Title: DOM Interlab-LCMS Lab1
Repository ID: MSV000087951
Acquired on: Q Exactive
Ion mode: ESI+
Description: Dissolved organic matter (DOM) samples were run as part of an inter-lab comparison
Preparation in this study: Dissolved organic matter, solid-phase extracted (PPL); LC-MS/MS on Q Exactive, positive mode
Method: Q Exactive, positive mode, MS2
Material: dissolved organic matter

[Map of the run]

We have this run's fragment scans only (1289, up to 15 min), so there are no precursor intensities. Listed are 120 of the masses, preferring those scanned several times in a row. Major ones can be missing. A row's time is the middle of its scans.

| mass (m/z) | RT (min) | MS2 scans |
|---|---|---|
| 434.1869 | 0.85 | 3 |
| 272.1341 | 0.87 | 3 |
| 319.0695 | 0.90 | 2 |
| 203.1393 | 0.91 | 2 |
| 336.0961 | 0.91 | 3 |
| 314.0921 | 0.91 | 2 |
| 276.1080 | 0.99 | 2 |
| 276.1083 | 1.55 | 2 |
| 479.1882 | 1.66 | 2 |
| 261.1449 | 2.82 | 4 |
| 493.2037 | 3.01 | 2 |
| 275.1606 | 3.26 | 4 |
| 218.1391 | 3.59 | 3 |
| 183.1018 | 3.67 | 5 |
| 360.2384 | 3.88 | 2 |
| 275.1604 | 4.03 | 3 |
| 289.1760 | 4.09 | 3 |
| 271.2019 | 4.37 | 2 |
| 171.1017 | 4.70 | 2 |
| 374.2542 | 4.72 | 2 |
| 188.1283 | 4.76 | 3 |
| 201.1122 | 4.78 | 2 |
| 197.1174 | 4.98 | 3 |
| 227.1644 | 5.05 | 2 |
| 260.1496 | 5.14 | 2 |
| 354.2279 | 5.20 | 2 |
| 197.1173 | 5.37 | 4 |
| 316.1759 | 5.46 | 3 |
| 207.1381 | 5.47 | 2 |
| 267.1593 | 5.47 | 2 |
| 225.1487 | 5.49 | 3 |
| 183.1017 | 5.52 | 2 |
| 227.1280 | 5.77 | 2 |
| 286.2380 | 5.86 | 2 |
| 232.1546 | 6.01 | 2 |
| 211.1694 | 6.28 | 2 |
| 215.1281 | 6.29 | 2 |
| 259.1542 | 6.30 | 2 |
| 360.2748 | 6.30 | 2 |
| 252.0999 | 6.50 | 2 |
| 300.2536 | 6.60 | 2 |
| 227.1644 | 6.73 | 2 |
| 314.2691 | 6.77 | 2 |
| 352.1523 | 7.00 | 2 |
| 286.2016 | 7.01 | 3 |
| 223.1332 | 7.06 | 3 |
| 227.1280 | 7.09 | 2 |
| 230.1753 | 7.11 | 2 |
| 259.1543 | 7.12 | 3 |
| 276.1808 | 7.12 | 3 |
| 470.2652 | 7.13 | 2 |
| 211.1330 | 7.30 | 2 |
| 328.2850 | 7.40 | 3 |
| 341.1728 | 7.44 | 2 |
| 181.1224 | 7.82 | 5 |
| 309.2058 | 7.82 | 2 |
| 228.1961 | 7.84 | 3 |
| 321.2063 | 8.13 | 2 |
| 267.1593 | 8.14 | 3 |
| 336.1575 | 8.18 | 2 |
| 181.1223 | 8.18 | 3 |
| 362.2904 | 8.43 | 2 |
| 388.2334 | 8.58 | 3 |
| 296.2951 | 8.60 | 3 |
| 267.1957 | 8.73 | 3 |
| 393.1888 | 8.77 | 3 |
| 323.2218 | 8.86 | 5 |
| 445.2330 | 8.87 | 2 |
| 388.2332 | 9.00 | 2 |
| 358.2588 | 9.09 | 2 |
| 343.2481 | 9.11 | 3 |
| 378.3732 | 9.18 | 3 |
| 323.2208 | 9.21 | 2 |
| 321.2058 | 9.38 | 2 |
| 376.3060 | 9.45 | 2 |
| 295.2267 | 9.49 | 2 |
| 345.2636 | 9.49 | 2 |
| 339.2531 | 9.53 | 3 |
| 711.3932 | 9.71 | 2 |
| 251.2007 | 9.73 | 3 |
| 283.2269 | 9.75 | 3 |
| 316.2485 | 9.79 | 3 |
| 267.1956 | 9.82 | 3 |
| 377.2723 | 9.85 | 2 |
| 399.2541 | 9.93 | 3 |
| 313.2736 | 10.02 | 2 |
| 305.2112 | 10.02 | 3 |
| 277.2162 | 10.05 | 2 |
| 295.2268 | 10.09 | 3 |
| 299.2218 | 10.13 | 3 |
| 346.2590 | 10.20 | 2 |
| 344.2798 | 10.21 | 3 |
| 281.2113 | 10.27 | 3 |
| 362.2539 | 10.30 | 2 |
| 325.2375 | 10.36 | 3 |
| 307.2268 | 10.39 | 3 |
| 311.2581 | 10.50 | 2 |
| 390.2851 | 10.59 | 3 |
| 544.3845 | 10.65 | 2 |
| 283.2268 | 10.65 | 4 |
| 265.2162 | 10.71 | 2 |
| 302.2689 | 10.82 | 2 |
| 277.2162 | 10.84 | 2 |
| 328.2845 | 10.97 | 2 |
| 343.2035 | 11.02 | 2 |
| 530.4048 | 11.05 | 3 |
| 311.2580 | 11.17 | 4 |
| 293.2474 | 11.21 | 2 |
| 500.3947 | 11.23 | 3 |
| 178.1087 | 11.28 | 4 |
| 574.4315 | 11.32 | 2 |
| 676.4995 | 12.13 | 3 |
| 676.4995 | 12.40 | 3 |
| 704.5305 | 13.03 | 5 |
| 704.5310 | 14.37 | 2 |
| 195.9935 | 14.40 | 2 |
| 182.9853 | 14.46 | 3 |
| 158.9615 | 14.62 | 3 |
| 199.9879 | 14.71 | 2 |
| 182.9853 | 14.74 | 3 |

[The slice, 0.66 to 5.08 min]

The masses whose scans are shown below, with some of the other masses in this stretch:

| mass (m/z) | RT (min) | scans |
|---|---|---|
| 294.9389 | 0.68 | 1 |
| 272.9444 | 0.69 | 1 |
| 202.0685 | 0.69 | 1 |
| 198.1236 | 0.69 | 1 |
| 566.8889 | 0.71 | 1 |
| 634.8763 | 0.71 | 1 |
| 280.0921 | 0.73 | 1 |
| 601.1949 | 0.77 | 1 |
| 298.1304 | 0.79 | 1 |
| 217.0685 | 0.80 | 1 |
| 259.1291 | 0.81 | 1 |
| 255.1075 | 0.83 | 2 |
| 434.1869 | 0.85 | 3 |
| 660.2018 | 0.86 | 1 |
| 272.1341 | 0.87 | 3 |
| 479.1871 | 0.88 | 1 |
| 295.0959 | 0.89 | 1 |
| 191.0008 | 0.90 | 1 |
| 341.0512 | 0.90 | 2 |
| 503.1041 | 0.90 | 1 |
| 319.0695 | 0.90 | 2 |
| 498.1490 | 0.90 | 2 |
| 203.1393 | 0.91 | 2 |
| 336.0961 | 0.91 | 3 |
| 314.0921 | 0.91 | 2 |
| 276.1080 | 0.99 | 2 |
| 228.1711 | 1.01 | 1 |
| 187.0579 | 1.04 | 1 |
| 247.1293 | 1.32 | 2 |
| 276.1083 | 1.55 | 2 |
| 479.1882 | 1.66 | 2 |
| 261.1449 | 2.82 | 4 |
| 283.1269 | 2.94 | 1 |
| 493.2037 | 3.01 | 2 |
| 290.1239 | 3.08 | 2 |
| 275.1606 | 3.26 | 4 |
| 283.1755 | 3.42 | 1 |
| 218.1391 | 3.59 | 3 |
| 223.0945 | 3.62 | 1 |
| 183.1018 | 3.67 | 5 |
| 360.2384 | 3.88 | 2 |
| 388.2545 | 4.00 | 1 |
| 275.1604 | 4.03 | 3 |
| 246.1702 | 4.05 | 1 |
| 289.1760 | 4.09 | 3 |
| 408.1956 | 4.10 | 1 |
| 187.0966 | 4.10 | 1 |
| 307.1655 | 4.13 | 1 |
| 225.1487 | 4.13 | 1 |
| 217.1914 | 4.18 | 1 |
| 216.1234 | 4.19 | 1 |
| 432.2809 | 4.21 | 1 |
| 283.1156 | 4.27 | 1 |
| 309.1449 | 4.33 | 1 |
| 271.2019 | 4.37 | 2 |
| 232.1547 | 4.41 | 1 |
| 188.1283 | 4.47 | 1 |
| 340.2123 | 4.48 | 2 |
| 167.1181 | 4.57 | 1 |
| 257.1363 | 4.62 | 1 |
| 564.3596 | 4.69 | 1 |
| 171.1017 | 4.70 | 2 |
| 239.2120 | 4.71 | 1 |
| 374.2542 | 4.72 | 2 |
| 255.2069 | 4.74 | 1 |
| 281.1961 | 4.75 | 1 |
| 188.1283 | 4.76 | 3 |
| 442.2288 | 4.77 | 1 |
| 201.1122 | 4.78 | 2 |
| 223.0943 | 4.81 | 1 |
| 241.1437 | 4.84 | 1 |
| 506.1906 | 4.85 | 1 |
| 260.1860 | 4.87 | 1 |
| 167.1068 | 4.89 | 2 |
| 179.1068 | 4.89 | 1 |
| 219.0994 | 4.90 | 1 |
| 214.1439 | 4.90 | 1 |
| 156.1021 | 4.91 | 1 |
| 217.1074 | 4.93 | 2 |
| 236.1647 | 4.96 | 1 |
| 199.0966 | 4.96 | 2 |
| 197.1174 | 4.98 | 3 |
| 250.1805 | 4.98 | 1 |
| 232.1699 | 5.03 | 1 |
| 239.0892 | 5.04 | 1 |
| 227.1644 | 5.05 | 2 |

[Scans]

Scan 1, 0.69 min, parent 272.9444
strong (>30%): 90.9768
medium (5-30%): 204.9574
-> Likely inorganic or metal-containing ion. Confidence 0.80.

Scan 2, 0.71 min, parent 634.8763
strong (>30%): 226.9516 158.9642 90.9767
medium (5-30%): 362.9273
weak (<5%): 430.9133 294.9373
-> Likely salt cluster ion. Confidence 0.80.

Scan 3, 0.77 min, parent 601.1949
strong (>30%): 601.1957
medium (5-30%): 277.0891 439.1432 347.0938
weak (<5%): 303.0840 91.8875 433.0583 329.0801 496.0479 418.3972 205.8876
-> Tentatively OCC(O)COC1OC(CO)C(O)C(OC2OC(CO)C(OC3OC(CO)C(O)C(O)C3O)C(O)C2O)C1O or a related isomer (C21H38O18, [M+Na]+). Confidence 0.50.
Assigned peaks: 277.0891 C9H18NaO8+; 329.0801 C21H13O4+; 439.1432 C15H28NaO13+; 601.1957 C21H38NaO18+ precursor

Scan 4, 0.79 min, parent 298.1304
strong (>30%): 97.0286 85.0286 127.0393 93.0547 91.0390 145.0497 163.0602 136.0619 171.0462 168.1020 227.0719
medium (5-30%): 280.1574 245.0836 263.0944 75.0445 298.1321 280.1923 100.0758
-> Best ion formula, uncertain: C11H24NO6S+. Confidence 0.60.
Assigned peaks: 75.0445 C3H7O2+; 85.0286 C4H5O2+; 91.0390 C3H7O3+; 93.0547 C3H9O3+; 97.0286 C5H5O2+; 127.0393 C6H7O3+; 145.0497 C6H9O4+; 163.0602 C6H11O5+; 168.1020 C9H14NO2+; 245.0836 C11H17O4S+ (loss of 2 H2O + NH3); 263.0944 C11H19O5S+ (loss of H2O + NH3); 298.1321 C11H24NO6S+ precursor

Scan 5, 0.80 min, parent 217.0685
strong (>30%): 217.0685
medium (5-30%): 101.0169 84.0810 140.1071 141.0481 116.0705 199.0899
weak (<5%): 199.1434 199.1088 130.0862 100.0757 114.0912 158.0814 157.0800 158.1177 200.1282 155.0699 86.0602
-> Low-mass fragments fit 86.0602 C4H8NO+. Formula: undetermined. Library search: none.

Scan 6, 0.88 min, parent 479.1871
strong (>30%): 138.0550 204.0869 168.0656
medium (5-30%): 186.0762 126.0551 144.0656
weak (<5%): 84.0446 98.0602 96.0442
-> Likely (NAG)(NAM)-None, CC(=O)NC1C(OC2C(CO)OC(O)C(NC(C)=O)C2OC(C)C(=O)O)OC(CO)C(O)C1O or a close isomer (C19H32N2O13, [M+H-H2O]+). Confidence 0.82. Likely class: Organooxygen compounds.
Structure candidates, most likely first: (NAG)(NAM)-None, CC(=O)NC1C(OC2C(CO)OC(O)C(NC(C)=O)C2OC(C)C(=O)O)OC(CO)C(O)C1O as [M+H-H2O]+ (24%); (NAG)(anNAM)-None, CC(=O)NC1C(OC2C3COC(O3)C(NC(C)=O)C2OC(C)C(=O)O)OC(CO)C(O)C1O as [M+H]+ (7%); beta-MurNAc-(1->4)-GlcpNAc, CC(=O)NC1C(O)OC(CO)C(OC2OC(CO)C(O)C(OC(C)C(=O)O)C2NC(C)=O)C1O as [M+H-H2O]+ (7%); CC(=O)NC1C(OC(=O)C(C)OC2C(O)C(CO)OC(O)C2NC(C)=O)OC(CO)C(O)C1O as [M+H-H2O]+ (3%); none of these (59%)
Assigned peaks: 84.0446 C4H6NO+; 126.0551 C6H8NO2+; 138.0550 C7H8NO2+; 144.0656 C6H10NO3+; 168.0656 C8H10NO3+; 186.0762 C8H12NO4+; 204.0869 C8H14NO5+

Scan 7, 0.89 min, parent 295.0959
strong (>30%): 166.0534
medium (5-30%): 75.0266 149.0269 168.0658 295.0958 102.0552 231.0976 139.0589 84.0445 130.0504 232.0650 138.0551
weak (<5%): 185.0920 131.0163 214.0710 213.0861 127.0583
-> Tentatively gamma-Glutamyl-methionine sulfoxide, C[S+]([O-])CCC(NC(=O)CCC(N)C(=O)O)C(=O)O (C10H18N2O6S, [M+H]+). Confidence 0.52.
Structure candidates for C10H18N2O6S [M+H]+, most likely first: gamma-Glutamyl-methionine sulfoxide, C[S+]([O-])CCC(NC(=O)CCC(N)C(=O)O)C(=O)O (52%); C[S+]([O-])CCC(NC(=O)C(N)CCC(=O)O)C(=O)O (4%); none of these (44%)
Assigned peaks: 75.0266 C3H7S+; 84.0445 C4H6NO+; 102.0552 C4H8NO2+; 130.0504 C5H8NO3+; 131.0163 C5H7O2S+; 138.0551 C7H8NO2+; 149.0269 C5H9O3S+; 166.0534 C5H12NO3S+; 168.0658 C8H10NO3+; 185.0920 C8H13N2O3+; 231.0976 C9H15N2O5+ (loss of CH4OS); 232.0650 C9H14NO4S+ (loss of CH5NO2); 295.0958 C10H19N2O6S+ precursor

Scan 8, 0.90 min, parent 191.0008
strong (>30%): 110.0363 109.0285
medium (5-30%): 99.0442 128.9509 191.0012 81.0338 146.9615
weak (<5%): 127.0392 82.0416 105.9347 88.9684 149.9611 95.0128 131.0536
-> Tentatively Dobesilic acid, O=S(=O)(O)c1cc(O)ccc1O (C6H6O5S, [M+H]+). Confidence 0.51.
Structure candidates for C6H6O5S [M+H]+, most likely first: Dobesilic acid, O=S(=O)(O)c1cc(O)ccc1O (51%); 3,5-dihydroxybenzenesulfonic acid, O=S(=O)(O)c1cc(O)cc(O)c1 (12%); 3,4-dihydroxybenzenesulfonic acid, O=S(=O)(O)c1ccc(O)c(O)c1 (5%); none of these (32%)
Assigned peaks: 81.0338 C5H5O+; 99.0442 C5H7O2+ (loss of CO3S); 109.0285 C6H5O2+ (loss of H2O3S); 110.0363 C6H6O2+•; 127.0392 C6H7O3+ (loss of O2S); 191.0012 C6H7O5S+ precursor

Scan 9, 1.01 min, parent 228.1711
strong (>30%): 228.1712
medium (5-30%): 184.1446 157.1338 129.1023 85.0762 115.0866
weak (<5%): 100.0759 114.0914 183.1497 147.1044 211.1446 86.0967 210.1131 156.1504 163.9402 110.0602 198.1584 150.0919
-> Best ion formula, uncertain: C11H22N3O2+. The call may need more than this one scan. Confidence 0.55.
Assigned peaks: 85.0762 C4H9N2+; 86.0967 C5H12N+; 100.0759 C5H10NO+; 110.0602 C6H8NO+; 114.0914 C6H12NO+; 115.0866 C5H11N2O+; 129.1023 C6H13N2O+ (loss of C5H9NO); 147.1044 C10H13N+•; 150.0919 C9H12NO+; 156.1504 C8H18N3+ (loss of C3H4O2); 157.1338 C8H17N2O+ (loss of C3H5NO); 183.1497 C10H19N2O+ (loss of CH3NO); 184.1446 C9H18N3O+ (loss of C2H4O); 211.1446 C11H19N2O2+ (loss of NH3); 228.1712 C11H22N3O2+ precursor

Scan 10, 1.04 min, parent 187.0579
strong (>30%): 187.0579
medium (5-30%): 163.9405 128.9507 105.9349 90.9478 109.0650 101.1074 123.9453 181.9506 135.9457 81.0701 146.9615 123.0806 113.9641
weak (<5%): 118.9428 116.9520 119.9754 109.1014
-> Best ion formula, uncertain: C6H12NaO5+. Another ion of the same compound would help confirm this.

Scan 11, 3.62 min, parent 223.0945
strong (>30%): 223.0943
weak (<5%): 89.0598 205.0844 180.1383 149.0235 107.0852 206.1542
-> Best ion formula, uncertain: C10H16NaO4+. Confidence 0.80.
Assigned peaks: 89.0598 C4H9O2+; 107.0852 C8H11+; 205.0844 C10H14NaO3+ (loss of H2O); 223.0943 C10H16NaO4+ precursor

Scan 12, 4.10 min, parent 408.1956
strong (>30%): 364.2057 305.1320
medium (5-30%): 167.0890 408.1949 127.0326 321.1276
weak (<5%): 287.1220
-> Best ion formula, uncertain: C20H30N3O4S+. Confidence 0.85.
Assigned peaks: 127.0326 C5H7N2S+; 167.0890 C10H15S+; 305.1320 C16H21N2O2S+; 321.1276 C16H21N2O3S+ (loss of C4H9NO); 364.2057 C19H30N3O2S+ (loss of CO2); 408.1949 C20H30N3O4S+ precursor

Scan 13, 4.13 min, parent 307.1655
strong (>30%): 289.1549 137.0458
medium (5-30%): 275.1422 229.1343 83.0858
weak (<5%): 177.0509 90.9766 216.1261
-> Precursor loses H2O to 289.1549. Low-mass fragments fit 83.0858 C6H11+. Formula: undetermined. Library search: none.

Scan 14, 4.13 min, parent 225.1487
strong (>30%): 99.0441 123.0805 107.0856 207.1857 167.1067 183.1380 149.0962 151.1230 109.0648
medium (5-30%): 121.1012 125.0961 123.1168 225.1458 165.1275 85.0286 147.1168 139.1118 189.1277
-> Likely formula C13H20O3 ([M+H]+, ion C13H21O3+). Confidence 0.80.
Assigned peaks: 85.0286 C4H5O2+; 99.0441 C5H7O2+; 107.0856 C8H11+; 109.0648 C7H9O+; 123.0805 C8H11O+; 123.1168 C9H15+; 125.0961 C8H13O+; 139.1118 C9H15O+ (loss of C4H6O2); 147.1168 C11H15+ (loss of C2H6O3); 149.0962 C10H13O+ (loss of C3H8O2); 165.1275 C11H17O+ (loss of C2H4O2); 167.1067 C10H15O2+ (loss of C3H6O); 183.1380 C11H19O2+ (loss of C2H2O); 189.1277 C13H17O+ (loss of 2 H2O)

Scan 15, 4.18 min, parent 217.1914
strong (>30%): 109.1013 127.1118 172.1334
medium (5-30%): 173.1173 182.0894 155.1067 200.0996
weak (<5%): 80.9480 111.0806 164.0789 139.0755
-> Best ion formula, uncertain: C11H25N2O2+. Confidence 0.81.
Assigned peaks: 109.1013 C8H13+; 127.1118 C8H15O+ (loss of C3H10N2O); 172.1334 C9H18NO2+ (loss of C2H7N)

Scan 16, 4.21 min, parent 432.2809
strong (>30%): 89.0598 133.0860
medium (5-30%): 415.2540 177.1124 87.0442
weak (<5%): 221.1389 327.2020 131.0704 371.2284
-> Likely Nonaethylene glycol, OCCOCCOCCOCCOCCOCCOCCOCCOCCO (C18H38O10, [M+NH4]+). Confidence 0.88.
Structure candidates for C18H38O10 [M+NH4]+, most likely first: Nonaethylene glycol, OCCOCCOCCOCCOCCOCCOCCOCCOCCO (88%); none of these (12%)
Assigned peaks: 87.0442 C4H7O2+; 89.0598 C4H9O2+ (piece *CCOCCO); 133.0860 C6H13O3+ (piece *CCOCCOCCO); 177.1124 C8H17O4+ (piece *CCOCCOCCOCCO); 415.2540 C18H39O10+ (loss of NH3)

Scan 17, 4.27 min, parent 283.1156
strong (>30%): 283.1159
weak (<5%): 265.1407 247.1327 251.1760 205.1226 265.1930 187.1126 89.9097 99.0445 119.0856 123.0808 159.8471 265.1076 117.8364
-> Best ion formula, uncertain: C12H20NaO6+. Another ion of the same compound would help confirm this.

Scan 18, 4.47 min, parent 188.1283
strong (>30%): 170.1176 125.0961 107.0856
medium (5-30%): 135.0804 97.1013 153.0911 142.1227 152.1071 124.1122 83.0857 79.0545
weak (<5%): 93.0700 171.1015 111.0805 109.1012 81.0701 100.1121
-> Tentatively 9-amino-9-oxononanoic acid, NC(=O)CCCCCCCC(=O)O (C9H17NO3, [M+H]+). Confidence 0.53.
Structure candidates for C9H17NO3 [M+H]+, most likely first: 9-amino-9-oxononanoic acid, NC(=O)CCCCCCCC(=O)O (53%); 8-amino-7-oxononanoic acid, CC(N)C(=O)CCCCCC(=O)O (7%); 8-amino-2-methyl-8-oxooctanoic acid, CC(CCCCCC(N)=O)C(=O)O (5%); none of these (35%)
Assigned peaks: 79.0545 C6H7+; 83.0857 C6H11+; 93.0700 C7H9+; 97.1013 C7H13+ (loss of C2H5NO3); 107.0856 C8H11+; 124.1122 C8H14N+ (loss of CH2O2 + H2O); 125.0961 C8H13O+ (loss of CH5NO2); 135.0804 C9H11O+ (loss of 2 H2O + NH3); 142.1227 C8H16NO+ (loss of CH2O2); 152.1071 C9H14NO+ (loss of 2 H2O); 153.0911 C9H13O2+ (loss of H2O + NH3); 170.1176 C9H16NO2+ (loss of H2O)

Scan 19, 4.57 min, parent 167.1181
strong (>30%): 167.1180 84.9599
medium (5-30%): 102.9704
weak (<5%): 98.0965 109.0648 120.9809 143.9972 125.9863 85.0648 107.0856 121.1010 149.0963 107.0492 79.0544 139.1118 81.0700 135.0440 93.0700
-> Best ion formula, uncertain: C9H15N2O+.

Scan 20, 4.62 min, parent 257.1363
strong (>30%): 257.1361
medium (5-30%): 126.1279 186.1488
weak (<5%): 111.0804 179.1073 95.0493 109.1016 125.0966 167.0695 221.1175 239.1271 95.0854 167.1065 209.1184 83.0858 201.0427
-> Low-mass fragments fit 126.1279 C8H16N+, 95.0854 C7H11+, 83.0858 C6H11+. Formula: undetermined. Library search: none.

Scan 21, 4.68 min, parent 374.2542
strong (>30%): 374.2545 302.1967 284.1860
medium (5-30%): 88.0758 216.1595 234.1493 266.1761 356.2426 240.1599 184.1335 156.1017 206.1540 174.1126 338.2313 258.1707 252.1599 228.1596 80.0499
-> Likely formula C19H35NO6 ([M+H]+, ion C19H36NO6+). Confidence 0.77.
Assigned peaks: 80.0499 C5H6N+; 88.0758 C4H10NO+; 156.1017 C8H14NO2+; 174.1126 C8H16NO3+; 184.1335 C10H18NO2+; 216.1595 C11H22NO3+; 228.1596 C12H22NO3+; 240.1599 C13H22NO3+; 258.1707 C13H24NO4+; 284.1860 C15H26NO4+ (loss of C4H10O2); 302.1967 C15H28NO5+ (loss of C4H8O); 356.2426 C19H34NO5+ (loss of H2O); 374.2545 C19H36NO6+ precursor

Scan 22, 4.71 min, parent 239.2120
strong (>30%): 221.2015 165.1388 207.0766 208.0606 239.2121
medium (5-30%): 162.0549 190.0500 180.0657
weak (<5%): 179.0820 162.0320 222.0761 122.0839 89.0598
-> Best ion formula, uncertain: C14H27N2O+. Confidence 0.51.
Assigned peaks: 165.1388 C10H17N2+ (loss of C4H10O); 221.2015 C14H25N2+ (loss of H2O); 239.2121 C14H27N2O+ precursor

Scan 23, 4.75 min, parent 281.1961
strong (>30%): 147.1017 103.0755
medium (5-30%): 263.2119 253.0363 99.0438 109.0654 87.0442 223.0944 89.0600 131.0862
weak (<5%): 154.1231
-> Likely formula C13H28O6 ([M+H]+, ion C13H29O6+). Confidence 0.82.
Assigned peaks: 87.0442 C4H7O2+; 89.0600 C4H9O2+; 99.0438 C5H7O2+; 103.0755 C5H11O2+; 109.0654 C7H9O+; 131.0862 C10H11+; 147.1017 C7H15O3+

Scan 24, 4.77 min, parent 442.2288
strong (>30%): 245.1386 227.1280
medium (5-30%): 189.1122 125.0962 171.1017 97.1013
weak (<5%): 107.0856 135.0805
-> A weak lead: MGMG 9:1;O2, C18H32O11, [M+NH4]+. Confidence 0.78.
Assigned peaks: 97.1013 C7H13+; 125.0962 C8H13O+; 171.1017 C9H15O3+; 189.1122 C9H17O4+; 227.1280 C12H19O4+; 245.1386 C12H21O5+

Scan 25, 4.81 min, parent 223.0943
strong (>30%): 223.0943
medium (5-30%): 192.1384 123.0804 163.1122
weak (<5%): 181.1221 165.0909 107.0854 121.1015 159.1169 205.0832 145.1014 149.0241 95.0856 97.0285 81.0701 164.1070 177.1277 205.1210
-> Composition C10H16NaO4+; not identified further. This scan alone may not settle the call.

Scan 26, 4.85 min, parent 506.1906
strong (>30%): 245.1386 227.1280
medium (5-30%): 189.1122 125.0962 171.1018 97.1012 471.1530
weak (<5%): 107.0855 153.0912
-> A weak lead: SQMG 9:1;O2, C18H32O13S, [M+NH4]+. Confidence 0.57.
Assigned peaks: 97.1012 C7H13+; 125.0962 C8H13O+; 171.1018 C9H15O3+; 189.1122 C9H17O4+; 227.1280 C12H19O4+; 245.1386 C12H21O5+; 471.1530 C18H31O12S+ (loss of H2O + NH3)

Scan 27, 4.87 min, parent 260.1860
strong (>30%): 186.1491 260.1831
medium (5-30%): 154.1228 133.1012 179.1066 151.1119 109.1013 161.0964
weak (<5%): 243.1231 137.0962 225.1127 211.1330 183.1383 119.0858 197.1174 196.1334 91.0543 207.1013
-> Ranked ion formulas (unconfirmed): C13H26NO4+, score 0.71. Assuming C13H26NO4+: fragments: 186.1491 C10H20NO2+, 179.1066 C11H15O2+, 161.0964 C11H13O+, 154.1228 C9H16NO+, 151.1119 C10H15O+, 133.1012 C10H13+, 109.1013 C8H13+. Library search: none.

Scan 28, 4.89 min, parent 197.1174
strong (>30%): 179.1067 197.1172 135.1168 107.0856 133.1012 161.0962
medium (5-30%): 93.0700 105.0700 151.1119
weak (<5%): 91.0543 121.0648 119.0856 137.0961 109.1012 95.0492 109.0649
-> Level 2: Loliolide | C11H16O3 | [M+H]+ | CC1(C)CC(O)CC2(C)OC(=O)C=C12.
Assigned peaks: 91.0543 C7H7+; 93.0700 C7H9+; 95.0492 C6H7O+; 105.0700 C8H9+ (loss of C3H8O3); 107.0856 C8H11+ (loss of C3H6O3); 109.0649 C7H9O+ (loss of C4H8O2); 109.1012 C8H13+ (loss of C3H4O3); 119.0856 C9H11+ (loss of C2H6O3); 121.0648 C8H9O+ (loss of C3H8O2); 133.1012 C10H13+ (loss of CH2O2 + H2O); 135.1168 C10H15+ (loss of CH2O3); 137.0961 C9H13O+ (loss of C2H4O2); 151.1119 C10H15O+ (loss of CH2O2); 161.0962 C11H13O+ (loss of 2 H2O); 179.1067 C11H15O2+ (loss of H2O); 197.1172 C11H17O3+ precursor

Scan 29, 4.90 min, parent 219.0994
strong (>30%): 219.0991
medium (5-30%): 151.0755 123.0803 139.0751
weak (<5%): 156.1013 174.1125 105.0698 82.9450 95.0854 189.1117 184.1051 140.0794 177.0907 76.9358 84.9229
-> Likely Loliolide, CC1(C)CC(O)CC2(C)OC(=O)C=C12 (C11H16O3, [M+Na]+). Confidence 0.79. Likely class: Benzofurans. Another ion of the same compound would help confirm this.
Assigned peaks: 95.0854 C7H11+; 105.0698 C8H9+; 123.0803 C8H11O+ (loss of C3H5NaO2); 139.0751 C8H11O2+ (loss of C3H5NaO); 151.0755 C9H11O2+ (loss of C2H5NaO); 177.0907 C11H13O2+; 219.0991 C11H16NaO3+ precursor

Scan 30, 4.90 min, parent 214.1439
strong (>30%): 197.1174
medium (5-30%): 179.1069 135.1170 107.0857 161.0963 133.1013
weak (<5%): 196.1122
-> Elutes with scan 28, and the two masses fit one molecule, C11H16O3, as [M+H]+ there and [M+NH4]+ here. Likely Loliolide, CC1(C)CC(O)CC2(C)OC(=O)C=C12 (C11H16O3, [M+NH4]+). Confidence 0.77.
Structure candidates for C11H16O3 [M+NH4]+, most likely first: Loliolide, CC1(C)CC(O)CC2(C)OC(=O)C=C12 (77%); 8-hydroxy-5,5-dimethyl-4-oxatricyclo[5.2.1.02,6]decan-3-one, CC1(C)OC(=O)C2C3CC(O)C(C3)C21 (7%); none of these (16%)
Assigned peaks: 107.0857 C8H11+; 133.1013 C10H13+; 135.1170 C10H15+ (loss of CH5NO3); 161.0963 C11H13O+ (loss of 2 H2O + NH3); 179.1069 C11H15O2+ (loss of H2O + NH3); 197.1174 C11H17O3+ (loss of NH3)

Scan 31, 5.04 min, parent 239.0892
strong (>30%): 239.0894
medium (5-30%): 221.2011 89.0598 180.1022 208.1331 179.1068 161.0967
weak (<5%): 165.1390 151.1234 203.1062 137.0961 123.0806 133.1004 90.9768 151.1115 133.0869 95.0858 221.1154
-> Composition C10H16NaO5+; not identified further. Another ion of the same compound would help confirm this.

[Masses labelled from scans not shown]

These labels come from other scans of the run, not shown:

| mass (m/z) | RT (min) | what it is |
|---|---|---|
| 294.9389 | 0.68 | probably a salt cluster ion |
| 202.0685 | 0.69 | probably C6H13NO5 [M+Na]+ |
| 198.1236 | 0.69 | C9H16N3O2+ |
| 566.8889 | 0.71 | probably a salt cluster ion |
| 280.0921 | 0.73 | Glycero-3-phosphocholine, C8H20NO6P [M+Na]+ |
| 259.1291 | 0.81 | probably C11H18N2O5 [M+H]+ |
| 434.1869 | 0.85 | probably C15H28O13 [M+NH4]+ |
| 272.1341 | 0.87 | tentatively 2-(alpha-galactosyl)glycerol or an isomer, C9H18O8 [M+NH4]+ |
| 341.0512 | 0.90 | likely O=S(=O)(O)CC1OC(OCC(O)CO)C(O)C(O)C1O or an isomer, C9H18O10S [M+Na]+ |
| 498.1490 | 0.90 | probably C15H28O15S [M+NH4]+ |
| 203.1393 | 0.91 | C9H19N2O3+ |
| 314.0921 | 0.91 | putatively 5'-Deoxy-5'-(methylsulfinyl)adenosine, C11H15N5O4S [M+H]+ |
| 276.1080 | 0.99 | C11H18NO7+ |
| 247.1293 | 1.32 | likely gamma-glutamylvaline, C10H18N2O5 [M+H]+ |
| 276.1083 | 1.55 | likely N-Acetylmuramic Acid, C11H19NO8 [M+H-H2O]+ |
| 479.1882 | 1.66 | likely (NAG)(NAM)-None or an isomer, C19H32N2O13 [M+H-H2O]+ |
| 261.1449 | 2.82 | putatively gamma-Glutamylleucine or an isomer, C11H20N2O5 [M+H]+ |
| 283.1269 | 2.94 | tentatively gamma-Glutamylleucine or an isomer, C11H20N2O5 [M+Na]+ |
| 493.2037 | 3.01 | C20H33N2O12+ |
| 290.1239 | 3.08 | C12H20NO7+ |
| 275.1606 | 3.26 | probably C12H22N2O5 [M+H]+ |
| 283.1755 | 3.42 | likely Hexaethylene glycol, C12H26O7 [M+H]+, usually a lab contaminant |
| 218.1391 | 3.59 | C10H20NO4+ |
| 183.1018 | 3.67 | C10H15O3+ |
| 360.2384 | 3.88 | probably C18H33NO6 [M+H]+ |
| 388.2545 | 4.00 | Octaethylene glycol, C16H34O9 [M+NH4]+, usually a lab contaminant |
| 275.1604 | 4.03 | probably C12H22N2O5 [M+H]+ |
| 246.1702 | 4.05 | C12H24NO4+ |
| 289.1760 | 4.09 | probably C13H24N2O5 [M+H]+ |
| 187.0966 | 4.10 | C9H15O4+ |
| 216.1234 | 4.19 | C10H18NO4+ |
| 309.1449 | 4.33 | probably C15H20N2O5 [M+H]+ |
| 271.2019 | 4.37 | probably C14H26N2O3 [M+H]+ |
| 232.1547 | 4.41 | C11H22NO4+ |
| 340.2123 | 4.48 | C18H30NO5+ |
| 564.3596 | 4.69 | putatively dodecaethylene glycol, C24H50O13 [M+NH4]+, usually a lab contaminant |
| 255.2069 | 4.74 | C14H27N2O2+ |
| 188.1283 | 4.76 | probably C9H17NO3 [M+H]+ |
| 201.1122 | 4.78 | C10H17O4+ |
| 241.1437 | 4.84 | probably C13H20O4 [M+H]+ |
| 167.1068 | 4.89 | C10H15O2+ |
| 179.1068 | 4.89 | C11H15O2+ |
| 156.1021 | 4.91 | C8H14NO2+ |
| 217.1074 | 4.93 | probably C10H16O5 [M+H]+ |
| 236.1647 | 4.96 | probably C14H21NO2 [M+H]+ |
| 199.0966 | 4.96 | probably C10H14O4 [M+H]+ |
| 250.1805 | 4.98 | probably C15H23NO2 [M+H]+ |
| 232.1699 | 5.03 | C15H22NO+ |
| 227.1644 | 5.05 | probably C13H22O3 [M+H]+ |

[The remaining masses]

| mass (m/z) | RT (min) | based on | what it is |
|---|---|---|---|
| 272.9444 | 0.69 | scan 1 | probably an inorganic or metal-containing ion |
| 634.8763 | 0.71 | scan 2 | probably a salt cluster ion |
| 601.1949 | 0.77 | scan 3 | tentatively OCC(O)COC1OC(CO)C(O)C(OC2OC(CO)C(OC3OC(CO)C(O)C(O)C3O)C(O)C2O)C1O or an isomer, C21H38O18 [M+Na]+ |
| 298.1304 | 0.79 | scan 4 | tentatively C11H24NO6S+ |
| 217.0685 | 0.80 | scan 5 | unlabelled |
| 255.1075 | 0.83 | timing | probably [M+H]+ of the molecule that gives 272.1341 (tentatively 2-(alpha-galactosyl)glycerol or an isomer) |
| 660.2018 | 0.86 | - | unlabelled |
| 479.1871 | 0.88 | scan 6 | likely (NAG)(NAM)-None or an isomer, C19H32N2O13 [M+H-H2O]+ |
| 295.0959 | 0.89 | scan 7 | tentatively gamma-Glutamyl-methionine sulfoxide, C10H18N2O6S [M+H]+ |
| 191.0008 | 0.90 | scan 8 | tentatively Dobesilic acid, C6H6O5S [M+H]+ |
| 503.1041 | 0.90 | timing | probably [M+Na]+ of the molecule that gives 498.1490 (C15H28O15S) |
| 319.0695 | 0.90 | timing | probably [M+H]+ of the molecule that gives 341.0512 (likely O=S(=O)(O)CC1OC(OCC(O)CO)C(O)C(O)C1O or an isomer) |
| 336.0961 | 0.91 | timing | probably [M+NH4]+ of the molecule that gives 341.0512 (likely O=S(=O)(O)CC1OC(OCC(O)CO)C(O)C(O)C1O or an isomer) |
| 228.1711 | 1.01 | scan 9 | tentatively C11H22N3O2+ |
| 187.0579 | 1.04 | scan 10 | tentatively C6H12NaO5+ |
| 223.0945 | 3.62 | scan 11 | tentatively C10H16NaO4+ |
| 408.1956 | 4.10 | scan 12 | tentatively C20H30N3O4S+ |
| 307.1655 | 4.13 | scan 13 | unlabelled |
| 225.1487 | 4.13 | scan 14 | probably C13H20O3 [M+H]+ |
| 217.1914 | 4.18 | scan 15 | tentatively C11H25N2O2+ |
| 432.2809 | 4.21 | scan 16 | likely Nonaethylene glycol, C18H38O10 [M+NH4]+, usually a lab contaminant |
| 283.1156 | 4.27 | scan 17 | tentatively C12H20NaO6+ |
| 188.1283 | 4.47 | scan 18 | tentatively 9-amino-9-oxononanoic acid, C9H17NO3 [M+H]+ |
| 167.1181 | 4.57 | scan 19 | tentatively C9H15N2O+ |
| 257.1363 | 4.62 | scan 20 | unlabelled |
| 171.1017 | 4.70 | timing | probably [M+H-NH3]+ of the molecule that gives 188.1283 (C9H17NO3) |
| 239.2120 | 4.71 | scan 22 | tentatively C14H27N2O+ |
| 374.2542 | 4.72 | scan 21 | probably C19H35NO6 [M+H]+ |
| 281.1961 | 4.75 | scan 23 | probably C13H28O6 [M+H]+ |
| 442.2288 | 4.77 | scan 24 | tentatively MGMG 9:1;O2, C18H32O11 [M+NH4]+ |
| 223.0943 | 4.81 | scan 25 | probably C10H16NaO4+ |
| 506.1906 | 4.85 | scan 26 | tentatively SQMG 9:1;O2, C18H32O13S [M+NH4]+ |
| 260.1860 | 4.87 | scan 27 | unlabelled |
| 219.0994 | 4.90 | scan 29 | likely Loliolide, C11H16O3 [M+Na]+ |
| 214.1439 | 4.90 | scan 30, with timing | probably [M+NH4]+ of the molecule that gives 197.1174 (putatively Loliolide) |
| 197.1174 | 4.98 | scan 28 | putatively Loliolide, C11H16O3 [M+H]+ |
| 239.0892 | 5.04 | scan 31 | probably C10H16NaO5+ |

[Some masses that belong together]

- At 0.87 min, 2 masses probably come from one molecule, tentatively 2-(alpha-galactosyl)glycerol or an isomer (C9H18O8): 272.1341 [M+NH4]+ and 255.1075 [M+H]+.
- At 0.90 min, 3 masses probably come from one molecule, likely O=S(=O)(O)CC1OC(OCC(O)CO)C(O)C(O)C1O or an isomer (C9H18O10S): 341.0512 [M+Na]+, 319.0695 [M+H]+ and 336.0961 [M+NH4]+.
- At 0.90 min, 2 masses probably come from one molecule, C15H28O15S: 498.1490 [M+NH4]+ and 503.1041 [M+Na]+.
- At 4.76 min, 2 masses probably come from one molecule, C9H17NO3: 188.1283 [M+H]+ and 171.1017 [M+H-NH3]+.
- At 4.98 min, 2 masses probably come from one molecule, putatively Loliolide (C11H16O3): 197.1174 [M+H]+ and 214.1439 [M+NH4]+.